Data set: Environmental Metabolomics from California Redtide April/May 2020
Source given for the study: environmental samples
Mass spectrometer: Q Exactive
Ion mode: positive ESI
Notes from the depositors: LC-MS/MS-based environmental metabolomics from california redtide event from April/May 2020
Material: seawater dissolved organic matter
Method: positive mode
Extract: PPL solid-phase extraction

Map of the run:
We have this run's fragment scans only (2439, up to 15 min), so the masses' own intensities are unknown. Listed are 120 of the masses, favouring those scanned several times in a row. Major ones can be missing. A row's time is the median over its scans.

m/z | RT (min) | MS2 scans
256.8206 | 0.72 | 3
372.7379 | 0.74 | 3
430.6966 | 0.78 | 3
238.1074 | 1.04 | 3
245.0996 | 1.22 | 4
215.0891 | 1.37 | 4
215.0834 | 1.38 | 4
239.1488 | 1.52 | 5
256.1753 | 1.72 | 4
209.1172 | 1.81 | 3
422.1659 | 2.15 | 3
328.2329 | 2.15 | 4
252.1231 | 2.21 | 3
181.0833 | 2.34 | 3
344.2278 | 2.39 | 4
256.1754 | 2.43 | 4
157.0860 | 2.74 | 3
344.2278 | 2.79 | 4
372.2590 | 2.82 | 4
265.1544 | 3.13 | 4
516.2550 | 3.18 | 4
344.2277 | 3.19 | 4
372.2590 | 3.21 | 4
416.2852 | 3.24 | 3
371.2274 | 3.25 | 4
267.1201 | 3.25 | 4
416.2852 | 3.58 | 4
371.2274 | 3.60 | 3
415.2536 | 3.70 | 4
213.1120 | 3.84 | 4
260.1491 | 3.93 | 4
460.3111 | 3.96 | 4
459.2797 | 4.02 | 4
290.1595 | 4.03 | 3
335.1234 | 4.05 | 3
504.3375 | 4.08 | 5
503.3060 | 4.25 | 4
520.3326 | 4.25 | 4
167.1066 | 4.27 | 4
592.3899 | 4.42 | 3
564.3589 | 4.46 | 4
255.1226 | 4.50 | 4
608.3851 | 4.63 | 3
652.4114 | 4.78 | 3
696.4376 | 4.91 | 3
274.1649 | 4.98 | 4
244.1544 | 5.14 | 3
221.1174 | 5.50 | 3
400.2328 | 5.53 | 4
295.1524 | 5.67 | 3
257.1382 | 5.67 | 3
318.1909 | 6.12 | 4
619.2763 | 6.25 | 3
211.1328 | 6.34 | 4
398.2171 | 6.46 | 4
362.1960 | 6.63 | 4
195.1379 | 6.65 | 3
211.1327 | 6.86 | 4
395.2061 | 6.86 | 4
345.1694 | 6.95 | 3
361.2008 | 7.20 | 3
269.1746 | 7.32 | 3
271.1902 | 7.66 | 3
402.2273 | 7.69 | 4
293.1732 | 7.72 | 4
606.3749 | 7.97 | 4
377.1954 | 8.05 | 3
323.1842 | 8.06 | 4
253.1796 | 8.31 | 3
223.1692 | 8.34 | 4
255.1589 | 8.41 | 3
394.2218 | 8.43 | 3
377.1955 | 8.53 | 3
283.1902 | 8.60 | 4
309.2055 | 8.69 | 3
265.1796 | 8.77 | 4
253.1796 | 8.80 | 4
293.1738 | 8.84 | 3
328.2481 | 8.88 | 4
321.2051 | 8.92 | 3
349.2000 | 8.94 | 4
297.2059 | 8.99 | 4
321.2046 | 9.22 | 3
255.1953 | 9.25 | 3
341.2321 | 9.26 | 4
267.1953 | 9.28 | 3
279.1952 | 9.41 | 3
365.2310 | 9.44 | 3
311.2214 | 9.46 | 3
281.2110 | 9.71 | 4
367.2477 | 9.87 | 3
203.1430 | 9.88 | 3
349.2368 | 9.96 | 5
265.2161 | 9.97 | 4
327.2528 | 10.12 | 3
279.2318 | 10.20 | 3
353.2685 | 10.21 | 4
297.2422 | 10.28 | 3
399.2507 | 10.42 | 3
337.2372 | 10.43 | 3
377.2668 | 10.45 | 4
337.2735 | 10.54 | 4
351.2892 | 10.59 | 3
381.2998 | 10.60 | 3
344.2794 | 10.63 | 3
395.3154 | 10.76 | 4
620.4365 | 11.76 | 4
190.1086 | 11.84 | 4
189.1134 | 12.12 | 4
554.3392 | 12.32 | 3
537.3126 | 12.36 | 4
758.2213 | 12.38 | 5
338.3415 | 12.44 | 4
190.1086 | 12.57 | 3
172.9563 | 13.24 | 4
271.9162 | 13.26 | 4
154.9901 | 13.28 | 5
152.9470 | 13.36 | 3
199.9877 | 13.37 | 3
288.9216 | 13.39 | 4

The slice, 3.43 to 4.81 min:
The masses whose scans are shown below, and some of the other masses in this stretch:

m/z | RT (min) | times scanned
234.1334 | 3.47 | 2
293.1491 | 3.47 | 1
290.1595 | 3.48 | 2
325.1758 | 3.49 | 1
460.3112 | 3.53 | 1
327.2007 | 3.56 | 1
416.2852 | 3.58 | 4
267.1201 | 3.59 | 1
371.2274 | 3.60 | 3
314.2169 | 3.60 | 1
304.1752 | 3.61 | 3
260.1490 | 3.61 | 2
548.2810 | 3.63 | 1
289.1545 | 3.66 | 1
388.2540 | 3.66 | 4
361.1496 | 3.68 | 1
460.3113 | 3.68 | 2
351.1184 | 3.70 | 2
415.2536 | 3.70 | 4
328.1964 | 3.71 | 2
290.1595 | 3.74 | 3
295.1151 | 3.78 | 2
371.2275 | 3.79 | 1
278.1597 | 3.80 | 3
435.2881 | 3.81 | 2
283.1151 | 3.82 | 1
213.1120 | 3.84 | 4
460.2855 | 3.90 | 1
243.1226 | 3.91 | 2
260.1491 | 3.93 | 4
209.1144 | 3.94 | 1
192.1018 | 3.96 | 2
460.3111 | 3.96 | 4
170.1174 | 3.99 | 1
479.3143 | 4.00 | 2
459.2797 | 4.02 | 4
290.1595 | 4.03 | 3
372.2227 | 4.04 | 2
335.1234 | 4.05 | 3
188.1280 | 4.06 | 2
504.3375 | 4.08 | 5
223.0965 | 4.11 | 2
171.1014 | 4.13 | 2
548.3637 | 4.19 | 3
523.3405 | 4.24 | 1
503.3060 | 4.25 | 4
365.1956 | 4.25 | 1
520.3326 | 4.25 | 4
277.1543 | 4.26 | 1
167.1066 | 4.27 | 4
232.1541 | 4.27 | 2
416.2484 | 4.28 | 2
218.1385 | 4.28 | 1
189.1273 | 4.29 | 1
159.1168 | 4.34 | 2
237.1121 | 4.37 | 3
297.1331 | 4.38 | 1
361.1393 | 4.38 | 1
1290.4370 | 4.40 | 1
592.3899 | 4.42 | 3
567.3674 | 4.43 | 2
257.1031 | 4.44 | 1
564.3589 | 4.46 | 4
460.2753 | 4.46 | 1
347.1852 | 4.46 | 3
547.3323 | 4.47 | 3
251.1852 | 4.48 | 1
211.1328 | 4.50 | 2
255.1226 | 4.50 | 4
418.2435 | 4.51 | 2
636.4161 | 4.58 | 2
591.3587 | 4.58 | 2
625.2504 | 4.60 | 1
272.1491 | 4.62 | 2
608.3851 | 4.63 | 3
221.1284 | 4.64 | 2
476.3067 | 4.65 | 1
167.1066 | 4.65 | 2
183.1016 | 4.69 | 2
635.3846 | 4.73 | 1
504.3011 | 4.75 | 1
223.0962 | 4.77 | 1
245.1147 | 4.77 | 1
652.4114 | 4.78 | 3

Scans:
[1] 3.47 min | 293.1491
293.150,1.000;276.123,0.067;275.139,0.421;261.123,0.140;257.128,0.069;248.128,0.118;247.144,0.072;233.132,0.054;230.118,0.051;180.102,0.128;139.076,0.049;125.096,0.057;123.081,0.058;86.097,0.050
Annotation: Composition C15H21N2O4+; not identified further. Confidence 1.00.
Peak assignments:
  86.097: C5H12N+
  125.096: C8H13O+
  139.076: C8H11O2+
  180.102: C10H14NO2+
  230.118: C14H16NO2+ loss of CH5NO2
  247.144: C14H19N2O2+ loss of CH2O2
  248.128: C14H18NO3+ loss of CH3NO
  257.128: C15H17N2O2+ loss of 2 H2O
  261.123: C14H17N2O3+ loss of CH4O
  275.139: C15H19N2O3+ loss of H2O
  276.123: C15H18NO4+ loss of NH3
  293.150: precursor

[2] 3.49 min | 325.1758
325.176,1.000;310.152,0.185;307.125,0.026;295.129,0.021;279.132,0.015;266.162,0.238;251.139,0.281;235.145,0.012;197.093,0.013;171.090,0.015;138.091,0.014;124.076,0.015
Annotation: Ion formula probably C16H25N2O5+. Confidence 0.69.
Peak assignments:
  124.076: C7H10NO+
  138.091: C8H12NO+
  197.093: C9H13N2O3+
  235.145: C13H19N2O2+ loss of C3H6O3
  251.139: C13H19N2O3+ loss of C3H6O2
  266.162: C14H22N2O3+•
  295.129: C14H19N2O5+ loss of C2H6
  310.152: C15H22N2O5+•
  325.176: precursor

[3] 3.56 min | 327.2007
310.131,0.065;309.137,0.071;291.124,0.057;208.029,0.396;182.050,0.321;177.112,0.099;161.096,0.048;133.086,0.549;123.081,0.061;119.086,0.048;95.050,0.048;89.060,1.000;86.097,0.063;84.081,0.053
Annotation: Best structure, with high confidence: heptaethylene glycol, OCCOCCOCCOCCOCCOCCOCCO (C14H30O8, [M+H]+). Confidence 0.92. Class: Organooxygen compounds.
Peak assignments:
  89.060: C4H9O2+ from *CCOCCO
  95.050: C6H7O+
  119.086: C9H11+
  161.096: C11H13O+
  177.112: C8H17O4+ from *CCOCCOCCOCCO
Chance of each structure for C14H30O8 [M+H]+:
  heptaethylene glycol, OCCOCCOCCOCCOCCOCCOCCO: 0.92
  something else: 0.08

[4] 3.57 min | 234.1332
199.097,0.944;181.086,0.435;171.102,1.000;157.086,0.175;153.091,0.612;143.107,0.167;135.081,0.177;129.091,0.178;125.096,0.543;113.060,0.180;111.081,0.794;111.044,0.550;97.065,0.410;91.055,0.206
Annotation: Composition C10H20NO5+; not identified further. Confidence 1.00.
Peak assignments:
  91.055: C7H7+
  97.065: C6H9O+
  111.044: C6H7O2+
  111.081: C7H11O+
  113.060: C6H9O2+
  125.096: C8H13O+
  129.091: C7H13O2+
  143.107: C8H15O2+ loss of C2H5NO3
  153.091: C9H13O2+
  157.086: C8H13O3+ loss of C2H7NO2
  171.102: C9H15O3+ loss of CH5NO2
  181.086: C10H13O3+ loss of 2 H2O + NH3
  199.097: C10H15O4+ loss of H2O + NH3

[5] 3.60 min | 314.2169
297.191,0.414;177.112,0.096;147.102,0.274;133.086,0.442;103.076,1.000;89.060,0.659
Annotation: Ion C13H32NO7+, likely [M+NH4]+ of C13H28O7; structure open. Confidence 0.98.
Peak assignments:
  89.060: C4H9O2+
  103.076: C5H11O2+
  147.102: C7H15O3+
  297.191: C13H29O7+ loss of NH3
Chance of each structure for C13H28O7 [M+NH4]+:
  hexaethylene glycol monomethyl ether, COCCOCCOCCOCCOCCOCCO: 0.46
  something else: 0.54

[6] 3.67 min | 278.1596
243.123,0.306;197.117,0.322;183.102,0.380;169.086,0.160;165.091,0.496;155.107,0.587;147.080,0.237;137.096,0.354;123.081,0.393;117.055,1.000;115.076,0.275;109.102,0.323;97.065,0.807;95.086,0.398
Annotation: Composition C12H24NO6+; not identified further. Confidence 1.00.
Peak assignments:
  95.086: C7H11+
  97.065: C6H9O+
  109.102: C8H13+
  115.076: C6H11O2+
  117.055: C5H9O3+
  147.080: C10H11O+
  155.107: C9H15O2+
  165.091: C10H13O2+
  169.086: C9H13O3+
  183.102: C10H15O3+
  197.117: C11H17O3+
  243.123: C12H19O5+ loss of H2O + NH3

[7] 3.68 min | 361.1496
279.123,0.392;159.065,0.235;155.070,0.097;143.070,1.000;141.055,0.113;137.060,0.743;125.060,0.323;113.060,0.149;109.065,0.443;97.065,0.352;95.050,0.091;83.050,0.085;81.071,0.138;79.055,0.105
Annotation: Ion C16H25O9+, likely [M+H]+ of C16H24O9; structure open. Confidence 0.86.
Peak assignments:
  79.055: C6H7+
  81.071: C6H9+
  83.050: C5H7O+
  95.050: C6H7O+
  97.065: C6H9O+
  109.065: C7H9O+
  113.060: C6H9O2+
  125.060: C7H9O2+
  137.060: C8H9O2+
  141.055: C7H9O3+
  143.070: C7H11O3+
  155.070: C8H11O3+
  159.065: C7H11O4+
  279.123: C15H19O5+

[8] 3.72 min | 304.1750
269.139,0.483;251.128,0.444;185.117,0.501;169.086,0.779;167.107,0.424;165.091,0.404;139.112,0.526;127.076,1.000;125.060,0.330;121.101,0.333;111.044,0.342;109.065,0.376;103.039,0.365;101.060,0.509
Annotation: Composition C14H26NO6+; not identified further. Confidence 1.00.
Peak assignments:
  101.060: C5H9O2+
  103.039: C4H7O3+
  109.065: C7H9O+
  111.044: C6H7O2+
  125.060: C7H9O2+
  127.076: C7H11O2+
  139.112: C9H15O+
  165.091: C10H13O2+
  167.107: C10H15O2+
  169.086: C9H13O3+
  185.117: C10H17O3+
  251.128: C14H19O4+ loss of 2 H2O + NH3
  269.139: C14H21O5+ loss of H2O + NH3

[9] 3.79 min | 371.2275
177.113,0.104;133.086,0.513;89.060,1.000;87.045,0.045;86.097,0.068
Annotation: [M+H]+ of C16H34O9; probably Octaethylene glycol, OCCOCCOCCOCCOCCOCCOCCOCCO or a near isomer. Confidence 0.75.
Peak assignments:
  87.045: C4H7O2+
  89.060: C4H9O2+
  177.113: C8H17O4+
Chance of each structure for C16H34O9 [M+H]+:
  Octaethylene glycol, OCCOCCOCCOCCOCCOCCOCCOCCO: 0.36
  something else: 0.64

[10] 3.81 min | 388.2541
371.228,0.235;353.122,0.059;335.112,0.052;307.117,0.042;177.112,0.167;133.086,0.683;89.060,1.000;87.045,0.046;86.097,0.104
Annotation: [M+NH4]+ of C16H34O9; best candidate, uncertain: Octaethylene glycol, OCCOCCOCCOCCOCCOCCOCCOCCO. Confidence 0.54. Class: Organooxygen compounds.
Peak assignments:
  87.045: C4H7O2+
  89.060: C4H9O2+
  177.112: C8H17O4+
  371.228: C16H35O9+ loss of NH3
Chance of each structure for C16H34O9 [M+NH4]+:
  Octaethylene glycol, OCCOCCOCCOCCOCCOCCOCCOCCO: 0.54
  something else: 0.46

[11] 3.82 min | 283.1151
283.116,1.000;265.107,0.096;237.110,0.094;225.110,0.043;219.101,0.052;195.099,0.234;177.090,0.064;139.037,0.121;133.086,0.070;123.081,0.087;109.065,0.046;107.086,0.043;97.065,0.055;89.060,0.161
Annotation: Ion C12H20NaO6+, likely [M+Na]+ of C12H20O6; structure open. Confidence 0.81.
Peak assignments:
  89.060: C4H9O2+
  97.065: C6H9O+
  107.086: C8H11+
  109.065: C7H9O+
  139.037: C5H8NaO3+
  195.099: C9H16NaO3+ loss of C3H4O3
  219.101: C11H16NaO3+ loss of CH2O2 + H2O
  225.110: C10H18NaO4+ loss of C2H2O2
  237.110: C11H18NaO4+ loss of CH2O2
  283.116: precursor

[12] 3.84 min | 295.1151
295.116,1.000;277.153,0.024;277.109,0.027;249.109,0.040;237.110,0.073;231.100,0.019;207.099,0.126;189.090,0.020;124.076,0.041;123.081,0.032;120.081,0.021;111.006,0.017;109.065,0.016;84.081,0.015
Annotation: Precursor loses CH2O2 + H2O to 231.100. Small ions: 124.076 C7H10NO+, 120.081 C8H10N+, 109.065 C7H9O+, 84.081 C5H10N+.

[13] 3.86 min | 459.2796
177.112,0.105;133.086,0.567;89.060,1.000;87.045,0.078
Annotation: Composition C20H43O11+; not identified further. Confidence 0.99.
Peak assignments:
  87.045: C4H7O2+
  89.060: C4H9O2+
  177.112: C8H17O4+

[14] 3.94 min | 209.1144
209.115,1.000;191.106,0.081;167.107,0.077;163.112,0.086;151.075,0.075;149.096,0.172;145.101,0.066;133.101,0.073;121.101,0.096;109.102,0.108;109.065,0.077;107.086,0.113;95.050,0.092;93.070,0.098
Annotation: Ion C10H18NaO3+, likely [M+Na]+ of C10H18O3; structure open. Confidence 0.73.
Peak assignments:
  93.070: C7H9+
  95.050: C6H7O+
  107.086: C8H11+
  109.065: C7H9O+
  109.102: C8H13+
  167.107: C10H15O2+
  209.115: precursor

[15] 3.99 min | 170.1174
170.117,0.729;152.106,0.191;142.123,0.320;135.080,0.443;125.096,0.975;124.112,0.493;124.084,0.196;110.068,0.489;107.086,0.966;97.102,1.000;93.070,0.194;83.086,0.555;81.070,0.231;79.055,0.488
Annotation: Composition C9H16NO2+; not identified further. Confidence 1.00.
Peak assignments:
  79.055: C6H7+ loss of C3H9NO2
  81.070: C6H9+ loss of C3H7NO2
  83.086: C6H11+ loss of C3H5NO2
  93.070: C7H9+ loss of C2H7NO2
  97.102: C7H13+ loss of C2H3NO2
  107.086: C8H11+ loss of CH5NO2
  124.112: C8H14N+ loss of CH2O2
  125.096: C8H13O+ loss of CH3NO
  142.123: C8H16NO+ loss of CO
  152.106: C9H14NO+ loss of H2O
  170.117: precursor

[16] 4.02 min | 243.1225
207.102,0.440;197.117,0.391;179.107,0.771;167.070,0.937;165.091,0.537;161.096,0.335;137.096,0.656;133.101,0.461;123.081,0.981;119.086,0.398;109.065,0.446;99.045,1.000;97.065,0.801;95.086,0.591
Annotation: Composition C12H19O5+; not identified further. Confidence 0.99.
Peak assignments:
  95.086: C7H11+
  97.065: C6H9O+
  99.045: C5H7O2+
  109.065: C7H9O+
  119.086: C9H11+
  161.096: C11H13O+
  165.091: C10H13O2+ loss of C2H6O3
  167.070: C9H11O3+ loss of C3H8O2
  179.107: C11H15O2+ loss of CH2O2 + H2O
  197.117: C11H17O3+ loss of CH2O2
  207.102: C12H15O3+ loss of 2 H2O

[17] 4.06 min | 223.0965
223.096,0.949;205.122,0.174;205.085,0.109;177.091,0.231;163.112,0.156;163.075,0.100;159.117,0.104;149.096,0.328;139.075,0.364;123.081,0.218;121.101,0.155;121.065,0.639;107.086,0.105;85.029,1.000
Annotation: Ion C12H15O4+, likely [M+H]+ of C12H14O4; structure open. Confidence 0.80.
Peak assignments:
  85.029: C4H5O2+
  107.086: C8H11+
  121.065: C8H9O+
  139.075: C8H11O2+ loss of C4H4O2
  163.075: C10H11O2+ loss of C2H4O2
  177.091: C11H13O2+ loss of CH2O2
  223.096: precursor

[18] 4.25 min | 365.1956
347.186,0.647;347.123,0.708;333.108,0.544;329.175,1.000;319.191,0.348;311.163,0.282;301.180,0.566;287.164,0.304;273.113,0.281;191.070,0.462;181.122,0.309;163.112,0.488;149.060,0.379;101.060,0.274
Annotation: Precursor loses H2O to 347.186, 2 H2O to 329.175, CH2O2 to 319.191, CH2O2 + H2O to 301.180. Small ions: 163.112 C11H15O+, 101.060 C5H9O2+.

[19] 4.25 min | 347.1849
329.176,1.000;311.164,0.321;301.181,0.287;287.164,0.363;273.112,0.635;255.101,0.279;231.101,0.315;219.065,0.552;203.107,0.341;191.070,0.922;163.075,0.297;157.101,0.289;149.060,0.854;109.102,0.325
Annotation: Precursor loses H2O to 329.176, 2 H2O to 311.164, CH2O2 to 301.181, C2H4O2 to 287.164. Small ions: 157.101 C12H13+, 109.102 C8H13+.

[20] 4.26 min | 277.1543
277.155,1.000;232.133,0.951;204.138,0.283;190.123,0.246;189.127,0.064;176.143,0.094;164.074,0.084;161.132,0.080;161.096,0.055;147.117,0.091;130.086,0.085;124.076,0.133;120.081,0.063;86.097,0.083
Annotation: Ion C15H21N2O3+, likely [M+H]+ of C15H20N2O3; structure open. Confidence 0.87.
Peak assignments:
  86.097: C5H12N+
  120.081: C8H10N+
  124.076: C7H10NO+
  130.086: C6H12NO2+
  147.117: C11H15+
  161.096: C11H13O+
  161.132: C12H17+
  176.143: C12H18N+
  189.127: C13H17O+ loss of C2H4N2O2
  190.123: C12H16NO+ loss of C3H5NO2
  204.138: C13H18NO+ loss of C2H3NO2
  232.133: C14H18NO2+ loss of CH3NO
  277.155: precursor

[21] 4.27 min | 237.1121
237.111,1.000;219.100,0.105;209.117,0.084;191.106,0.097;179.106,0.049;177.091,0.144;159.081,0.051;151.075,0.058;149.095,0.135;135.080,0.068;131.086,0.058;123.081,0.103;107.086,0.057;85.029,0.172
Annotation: Precursor loses CO to 209.117, CH2O2 to 191.106, C2H4O2 to 177.091. Small ions: 159.081 C11H11O+, 131.086 C10H11+, 107.086 C8H11+, 85.029 C4H5O2+.

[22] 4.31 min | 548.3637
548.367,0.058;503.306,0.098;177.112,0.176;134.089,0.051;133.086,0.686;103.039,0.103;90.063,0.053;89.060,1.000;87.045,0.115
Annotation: Ion C24H54NO12+, likely [M+NH4]+ of C24H50O12; structure open. Confidence 0.94. Class: Organooxygen compounds.
Peak assignments:
  87.045: C4H7O2+
  89.060: C4H9O2+
  103.039: C4H7O3+
  177.112: C8H17O4+
  503.306: C22H47O12+ loss of C2H7N
  548.367: precursor
Chance of each structure for C24H50O12 [M+NH4]+:
  CCOCCOCCOCCOCCOCCOCCOCCOCCOCCOCCOCCO (in silico): 0.13
  something else: 0.87

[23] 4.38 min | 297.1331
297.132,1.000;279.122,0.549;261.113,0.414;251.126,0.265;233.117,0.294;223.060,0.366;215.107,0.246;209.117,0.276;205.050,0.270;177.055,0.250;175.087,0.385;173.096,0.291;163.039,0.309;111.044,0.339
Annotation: Precursor loses 2 H2O to 261.113, CH2O2 + H2O to 233.117. Small ions: 173.096 C12H13O+, 111.044 C6H7O2+.

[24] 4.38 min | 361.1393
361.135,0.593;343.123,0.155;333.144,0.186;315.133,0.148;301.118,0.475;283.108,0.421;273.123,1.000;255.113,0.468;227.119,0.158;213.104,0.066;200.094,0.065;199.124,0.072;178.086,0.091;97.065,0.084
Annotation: Precursor loses C2H4O2 to 301.118. Small ions: 97.065 C6H9O+.

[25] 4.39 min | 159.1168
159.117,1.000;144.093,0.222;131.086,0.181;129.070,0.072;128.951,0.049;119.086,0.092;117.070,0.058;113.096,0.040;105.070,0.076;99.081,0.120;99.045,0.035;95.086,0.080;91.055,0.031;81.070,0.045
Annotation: Composition C12H15+; not identified further. Possibly formed in the source. Confidence 1.00.
Peak assignments:
  81.070: C6H9+ loss of C6H6
  91.055: C7H7+ loss of C5H8
  95.086: C7H11+ loss of C5H4
  105.070: C8H9+ loss of C4H6
  117.070: C9H9+ loss of C3H6
  119.086: C9H11+ loss of C3H4
  129.070: C10H9+ loss of C2H6
  131.086: C10H11+ loss of C2H4
  144.093: C11H12+•
  159.117: precursor

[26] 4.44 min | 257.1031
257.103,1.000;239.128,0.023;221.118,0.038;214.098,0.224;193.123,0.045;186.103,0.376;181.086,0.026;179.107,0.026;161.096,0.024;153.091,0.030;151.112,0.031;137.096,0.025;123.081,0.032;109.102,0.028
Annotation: Tentatively Lumiflavin, Cc1cc2nc3c(O)nc(=O)nc-3n(C)c2cc1C or a related isomer (C13H12N4O2, [M+H]+). Confidence 0.52.
Peak assignments:
  161.096: C11H13O+ loss of C2N4O
  186.103: C11H12N3+ loss of C2HNO2
  214.098: C12H12N3O+ loss of HNCO
  257.103: precursor
Chance of each structure for C13H12N4O2 [M+H]+:
  Lumiflavin, Cc1cc2nc3c(O)nc(=O)nc-3n(C)c2cc1C: 0.42
  something else: 0.58

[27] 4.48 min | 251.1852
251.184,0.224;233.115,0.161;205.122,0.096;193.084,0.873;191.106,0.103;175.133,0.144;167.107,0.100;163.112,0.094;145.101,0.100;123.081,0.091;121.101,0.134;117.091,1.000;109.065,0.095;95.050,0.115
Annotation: Ion C12H27O5+, likely [M+H]+ of C12H26O5; structure open. Confidence 0.95. Class: Organooxygen compounds.
Peak assignments:
  95.050: C6H7O+
  109.065: C7H9O+
  117.091: C6H13O2+
  163.112: C11H15O+
  167.107: C10H15O2+
  175.133: C9H19O3+ loss of C3H8O2
  251.184: precursor
Chance of each structure for C12H26O5 [M+H]+:
  Tetrapropylene glycol, CC(O)COC(C)COC(C)COC(C)CO: 0.16
  3-[3-[3-(3-hydroxypropoxy)propoxy]propoxy]propan-1-ol, OCCCOCCCOCCCOCCCO: 0.07
  CC(O)COC(C)COCC(C)OCC(C)O: 0.06
  CC(O)COCC(C)OC(C)COCC(C)O: 0.04
  something else: 0.67

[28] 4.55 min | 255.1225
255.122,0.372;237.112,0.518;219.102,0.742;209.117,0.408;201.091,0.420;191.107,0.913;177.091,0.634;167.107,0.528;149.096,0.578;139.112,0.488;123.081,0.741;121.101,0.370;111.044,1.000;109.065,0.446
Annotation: Composition C13H19O5+; not identified further. Confidence 1.00.
Peak assignments:
  109.065: C7H9O+
  111.044: C6H7O2+
  139.112: C9H15O+
  167.107: C10H15O2+ loss of C3H4O3
  177.091: C11H13O2+ loss of C2H6O3
  191.107: C12H15O2+ loss of CH2O2 + H2O
  201.091: C13H13O2+ loss of 3 H2O
  209.117: C12H17O3+ loss of CH2O2
  219.102: C13H15O3+ loss of 2 H2O
  237.112: C13H17O4+ loss of H2O
  255.122: precursor

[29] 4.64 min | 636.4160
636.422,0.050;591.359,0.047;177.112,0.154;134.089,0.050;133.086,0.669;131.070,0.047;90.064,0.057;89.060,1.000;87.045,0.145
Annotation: Ion C28H62NO14+, likely [M+NH4]+ of C28H58O14; structure open. Confidence 0.94. Class: Organooxygen compounds.
Peak assignments:
  87.045: C4H7O2+
  89.060: C4H9O2+
  131.070: C6H11O3+
  177.112: C8H17O4+
  591.359: C26H55O14+ loss of C2H7N
  636.422: precursor
Chance of each structure for C28H58O14 [M+NH4]+:
  CCOCCOCCOCCOCCOCCOCCOCCOCCOCCOCCOCCOCCOCCO: 0.19
  OCCOCCOCCOCCOCCOCCOCCCCOCCOCCOCCOCCOCCOCCO (in silico): 0.13
  something else: 0.68

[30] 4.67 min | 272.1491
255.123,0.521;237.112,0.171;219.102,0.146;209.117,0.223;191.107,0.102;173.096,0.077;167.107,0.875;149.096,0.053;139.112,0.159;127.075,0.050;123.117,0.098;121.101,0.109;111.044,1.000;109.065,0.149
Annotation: Composition C13H22NO5+; not identified further. Confidence 1.00.
Peak assignments:
  109.065: C7H9O+
  111.044: C6H7O2+
  123.117: C9H15+
  127.075: C7H11O2+
  139.112: C9H15O+
  167.107: C10H15O2+
  173.096: C12H13O+
  191.107: C12H15O2+
  209.117: C12H17O3+ loss of CH5NO2
  219.102: C13H15O3+ loss of 2 H2O + NH3
  237.112: C13H17O4+ loss of H2O + NH3
  255.123: C13H19O5+ loss of NH3

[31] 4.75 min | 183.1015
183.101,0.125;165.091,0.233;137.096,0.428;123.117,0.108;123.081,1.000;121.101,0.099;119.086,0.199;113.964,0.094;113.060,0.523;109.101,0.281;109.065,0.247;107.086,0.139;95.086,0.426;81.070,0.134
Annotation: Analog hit: a known compound | COc1ccc(OC)c(CCN)c1 | [M+H]+ | delta +0.9840 | +O -HN. Likely C10H14O3, observed as [M+H]+. Treat the relationship as a lead only.
Peak assignments:
  81.070: C6H9+
  95.086: C7H11+ loss of C3H4O3
  107.086: C8H11+ loss of C2H4O3
  109.065: C7H9O+ loss of C3H6O2
  109.101: C8H13+ loss of C2H2O3
  113.060: C6H9O2+ loss of C4H6O
  119.086: C9H11+ loss of CH2O2 + H2O
  165.091: C10H13O2+ loss of H2O
  183.101: precursor

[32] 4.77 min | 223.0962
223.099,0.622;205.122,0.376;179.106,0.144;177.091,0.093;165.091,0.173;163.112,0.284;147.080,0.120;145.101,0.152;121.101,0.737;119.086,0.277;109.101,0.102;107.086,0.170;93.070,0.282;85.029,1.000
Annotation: Composition C12H15O4+; not identified further. Confidence 1.00.
Peak assignments:
  85.029: C4H5O2+
  93.070: C7H9+
  107.086: C8H11+
  109.101: C8H13+
  119.086: C9H11+
  147.080: C10H11O+ loss of C2H4O3
  165.091: C10H13O2+ loss of C2H2O2
  177.091: C11H13O2+ loss of CH2O2
  179.106: C11H15O2+ loss of CO2
  223.099: precursor

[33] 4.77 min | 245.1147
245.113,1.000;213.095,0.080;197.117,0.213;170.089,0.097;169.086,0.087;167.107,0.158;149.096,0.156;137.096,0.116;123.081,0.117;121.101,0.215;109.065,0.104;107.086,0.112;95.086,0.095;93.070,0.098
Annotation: Small ions: 109.065 C7H9O+, 107.086 C8H11+, 95.086 C7H11+, 93.070 C7H9+.

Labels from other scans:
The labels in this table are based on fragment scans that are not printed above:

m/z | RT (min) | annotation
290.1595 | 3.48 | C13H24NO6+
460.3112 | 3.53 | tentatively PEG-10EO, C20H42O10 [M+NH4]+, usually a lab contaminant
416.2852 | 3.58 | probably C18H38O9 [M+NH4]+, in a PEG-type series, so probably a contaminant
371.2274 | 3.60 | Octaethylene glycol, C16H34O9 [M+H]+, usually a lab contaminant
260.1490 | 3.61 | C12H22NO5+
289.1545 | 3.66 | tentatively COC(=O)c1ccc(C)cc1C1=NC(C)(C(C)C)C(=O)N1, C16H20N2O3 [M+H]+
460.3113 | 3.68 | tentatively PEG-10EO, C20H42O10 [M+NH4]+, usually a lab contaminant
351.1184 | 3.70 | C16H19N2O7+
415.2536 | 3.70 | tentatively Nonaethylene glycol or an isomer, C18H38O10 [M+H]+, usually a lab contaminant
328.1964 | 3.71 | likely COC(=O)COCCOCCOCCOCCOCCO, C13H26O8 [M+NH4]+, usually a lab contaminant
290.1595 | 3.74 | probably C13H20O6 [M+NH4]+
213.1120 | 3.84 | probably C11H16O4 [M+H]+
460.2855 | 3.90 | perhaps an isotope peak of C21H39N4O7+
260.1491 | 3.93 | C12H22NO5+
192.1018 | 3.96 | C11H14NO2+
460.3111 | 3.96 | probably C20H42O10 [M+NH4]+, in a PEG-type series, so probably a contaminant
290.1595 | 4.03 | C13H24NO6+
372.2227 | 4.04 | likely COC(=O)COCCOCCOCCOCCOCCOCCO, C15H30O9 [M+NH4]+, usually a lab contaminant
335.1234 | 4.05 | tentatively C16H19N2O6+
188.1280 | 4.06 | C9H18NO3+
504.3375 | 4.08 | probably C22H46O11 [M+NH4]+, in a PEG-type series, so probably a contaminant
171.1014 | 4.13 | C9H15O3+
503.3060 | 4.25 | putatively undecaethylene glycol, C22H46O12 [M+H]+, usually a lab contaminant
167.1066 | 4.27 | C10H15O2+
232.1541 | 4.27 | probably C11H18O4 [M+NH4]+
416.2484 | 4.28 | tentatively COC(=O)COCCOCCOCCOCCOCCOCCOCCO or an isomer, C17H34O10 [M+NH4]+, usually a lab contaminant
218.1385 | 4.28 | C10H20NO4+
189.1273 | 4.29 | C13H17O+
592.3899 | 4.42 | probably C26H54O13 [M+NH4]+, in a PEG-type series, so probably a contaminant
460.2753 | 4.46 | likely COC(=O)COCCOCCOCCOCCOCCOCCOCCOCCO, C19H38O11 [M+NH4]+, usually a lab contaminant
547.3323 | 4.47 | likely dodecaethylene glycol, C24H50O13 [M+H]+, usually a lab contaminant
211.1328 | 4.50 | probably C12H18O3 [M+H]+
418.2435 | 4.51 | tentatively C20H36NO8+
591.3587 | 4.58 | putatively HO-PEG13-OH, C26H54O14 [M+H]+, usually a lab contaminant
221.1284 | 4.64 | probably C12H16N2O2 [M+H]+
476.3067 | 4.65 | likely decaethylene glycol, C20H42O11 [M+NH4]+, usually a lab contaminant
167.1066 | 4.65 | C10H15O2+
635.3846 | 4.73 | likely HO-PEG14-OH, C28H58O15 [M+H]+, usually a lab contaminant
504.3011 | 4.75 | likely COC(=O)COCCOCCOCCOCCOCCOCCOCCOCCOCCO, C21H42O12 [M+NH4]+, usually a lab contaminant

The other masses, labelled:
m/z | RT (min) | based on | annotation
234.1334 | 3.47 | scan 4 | C10H20NO5+
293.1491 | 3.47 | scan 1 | C15H21N2O4+
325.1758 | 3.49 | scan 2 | tentatively C16H25N2O5+
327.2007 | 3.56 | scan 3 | heptaethylene glycol, C14H30O8 [M+H]+, usually a lab contaminant
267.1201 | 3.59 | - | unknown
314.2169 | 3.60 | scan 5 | probably C13H28O7 [M+NH4]+
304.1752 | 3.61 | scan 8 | C14H26NO6+
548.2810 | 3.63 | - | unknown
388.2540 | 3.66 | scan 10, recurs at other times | tentatively Octaethylene glycol, C16H34O9 [M+NH4]+, usually a lab contaminant (perhaps background, or a peak's tail)
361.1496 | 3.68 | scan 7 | probably C16H24O9 [M+H]+
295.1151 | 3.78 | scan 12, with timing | probably [M+Na]+ of the molecule that gives 290.1595 (C13H20O6)
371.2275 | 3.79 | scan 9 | likely Octaethylene glycol or an isomer, C16H34O9 [M+H]+, usually a lab contaminant
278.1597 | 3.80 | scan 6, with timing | probably [M+NH4]+ of the molecule that gives 283.1151 (C12H20O6)
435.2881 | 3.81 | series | likely an ethoxylated polymer, one of a series 44.026 Da apart in neutral mass
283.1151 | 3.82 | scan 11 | probably C12H20O6 [M+Na]+
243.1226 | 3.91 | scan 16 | C12H19O5+
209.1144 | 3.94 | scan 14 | probably C10H18O3 [M+Na]+
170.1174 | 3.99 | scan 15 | C9H16NO2+
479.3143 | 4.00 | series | likely an ethoxylated polymer, one of a series 44.026 Da apart in neutral mass
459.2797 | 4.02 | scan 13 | C20H43O11+, in a PEG-type series, so probably a contaminant
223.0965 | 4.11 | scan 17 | probably C12H14O4 [M+H]+
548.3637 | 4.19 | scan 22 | probably C24H50O12 [M+NH4]+, in a PEG-type series, so probably a contaminant
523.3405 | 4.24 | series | likely an ethoxylated polymer, one of a series 44.026 Da apart in neutral mass
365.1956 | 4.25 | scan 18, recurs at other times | unknown (perhaps background, or a peak's tail)
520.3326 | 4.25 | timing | probably [M+NH4]+ of the molecule that gives 503.3060 (putatively undecaethylene glycol), usually a lab contaminant
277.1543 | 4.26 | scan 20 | probably C15H20N2O3 [M+H]+
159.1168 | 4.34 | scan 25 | C12H15+
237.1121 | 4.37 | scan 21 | unknown
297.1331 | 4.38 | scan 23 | unknown
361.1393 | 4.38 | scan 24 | unknown
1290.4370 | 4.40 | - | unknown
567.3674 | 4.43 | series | likely an ethoxylated polymer, one of a series 44.026 Da apart in neutral mass
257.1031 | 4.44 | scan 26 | tentatively Lumiflavin or an isomer, C13H12N4O2 [M+H]+
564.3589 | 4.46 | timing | probably [M+NH4]+ of the molecule that gives 547.3323 (likely dodecaethylene glycol), usually a lab contaminant
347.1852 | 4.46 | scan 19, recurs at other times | unknown (perhaps background, or a peak's tail)
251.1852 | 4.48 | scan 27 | probably C12H26O5 [M+H]+
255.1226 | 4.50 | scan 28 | C13H19O5+
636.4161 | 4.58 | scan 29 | probably C28H58O14 [M+NH4]+, in a PEG-type series, so probably a contaminant
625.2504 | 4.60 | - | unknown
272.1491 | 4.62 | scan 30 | C13H22NO5+
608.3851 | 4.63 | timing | probably [M+NH4]+ of the molecule that gives 591.3587 (putatively HO-PEG13-OH), usually a lab contaminant
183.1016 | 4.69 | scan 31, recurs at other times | probably C10H14O3 [M+H]+ (perhaps background, or a peak's tail)
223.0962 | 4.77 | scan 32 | C12H15O4+
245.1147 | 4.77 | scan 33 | unknown
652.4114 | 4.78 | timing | probably [M+NH4]+ of the molecule that gives 635.3846 (likely HO-PEG14-OH), usually a lab contaminant

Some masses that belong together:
- At 3.74 min, 2 masses probably come from one molecule, C13H20O6: 290.1595 [M+NH4]+ and 295.1151 [M+Na]+.
- At 3.82 min, 2 masses probably come from one molecule, C12H20O6: 283.1151 [M+Na]+ and 278.1597 [M+NH4]+.
- At 4.25 min, 2 masses probably come from one molecule, putatively undecaethylene glycol (C22H46O12), usually a lab contaminant: 503.3060 [M+H]+ and 520.3326 [M+NH4]+.
- At 4.47 min, 2 masses probably come from one molecule, likely dodecaethylene glycol (C24H50O13), usually a lab contaminant: 547.3323 [M+H]+ and 564.3589 [M+NH4]+.
- At 4.58 min, 2 masses probably come from one molecule, putatively HO-PEG13-OH (C26H54O14), usually a lab contaminant: 591.3587 [M+H]+ and 608.3851 [M+NH4]+.
- At 4.73 min, 2 masses probably come from one molecule, likely HO-PEG14-OH (C28H58O15), usually a lab contaminant: 635.3846 [M+H]+ and 652.4114 [M+NH4]+.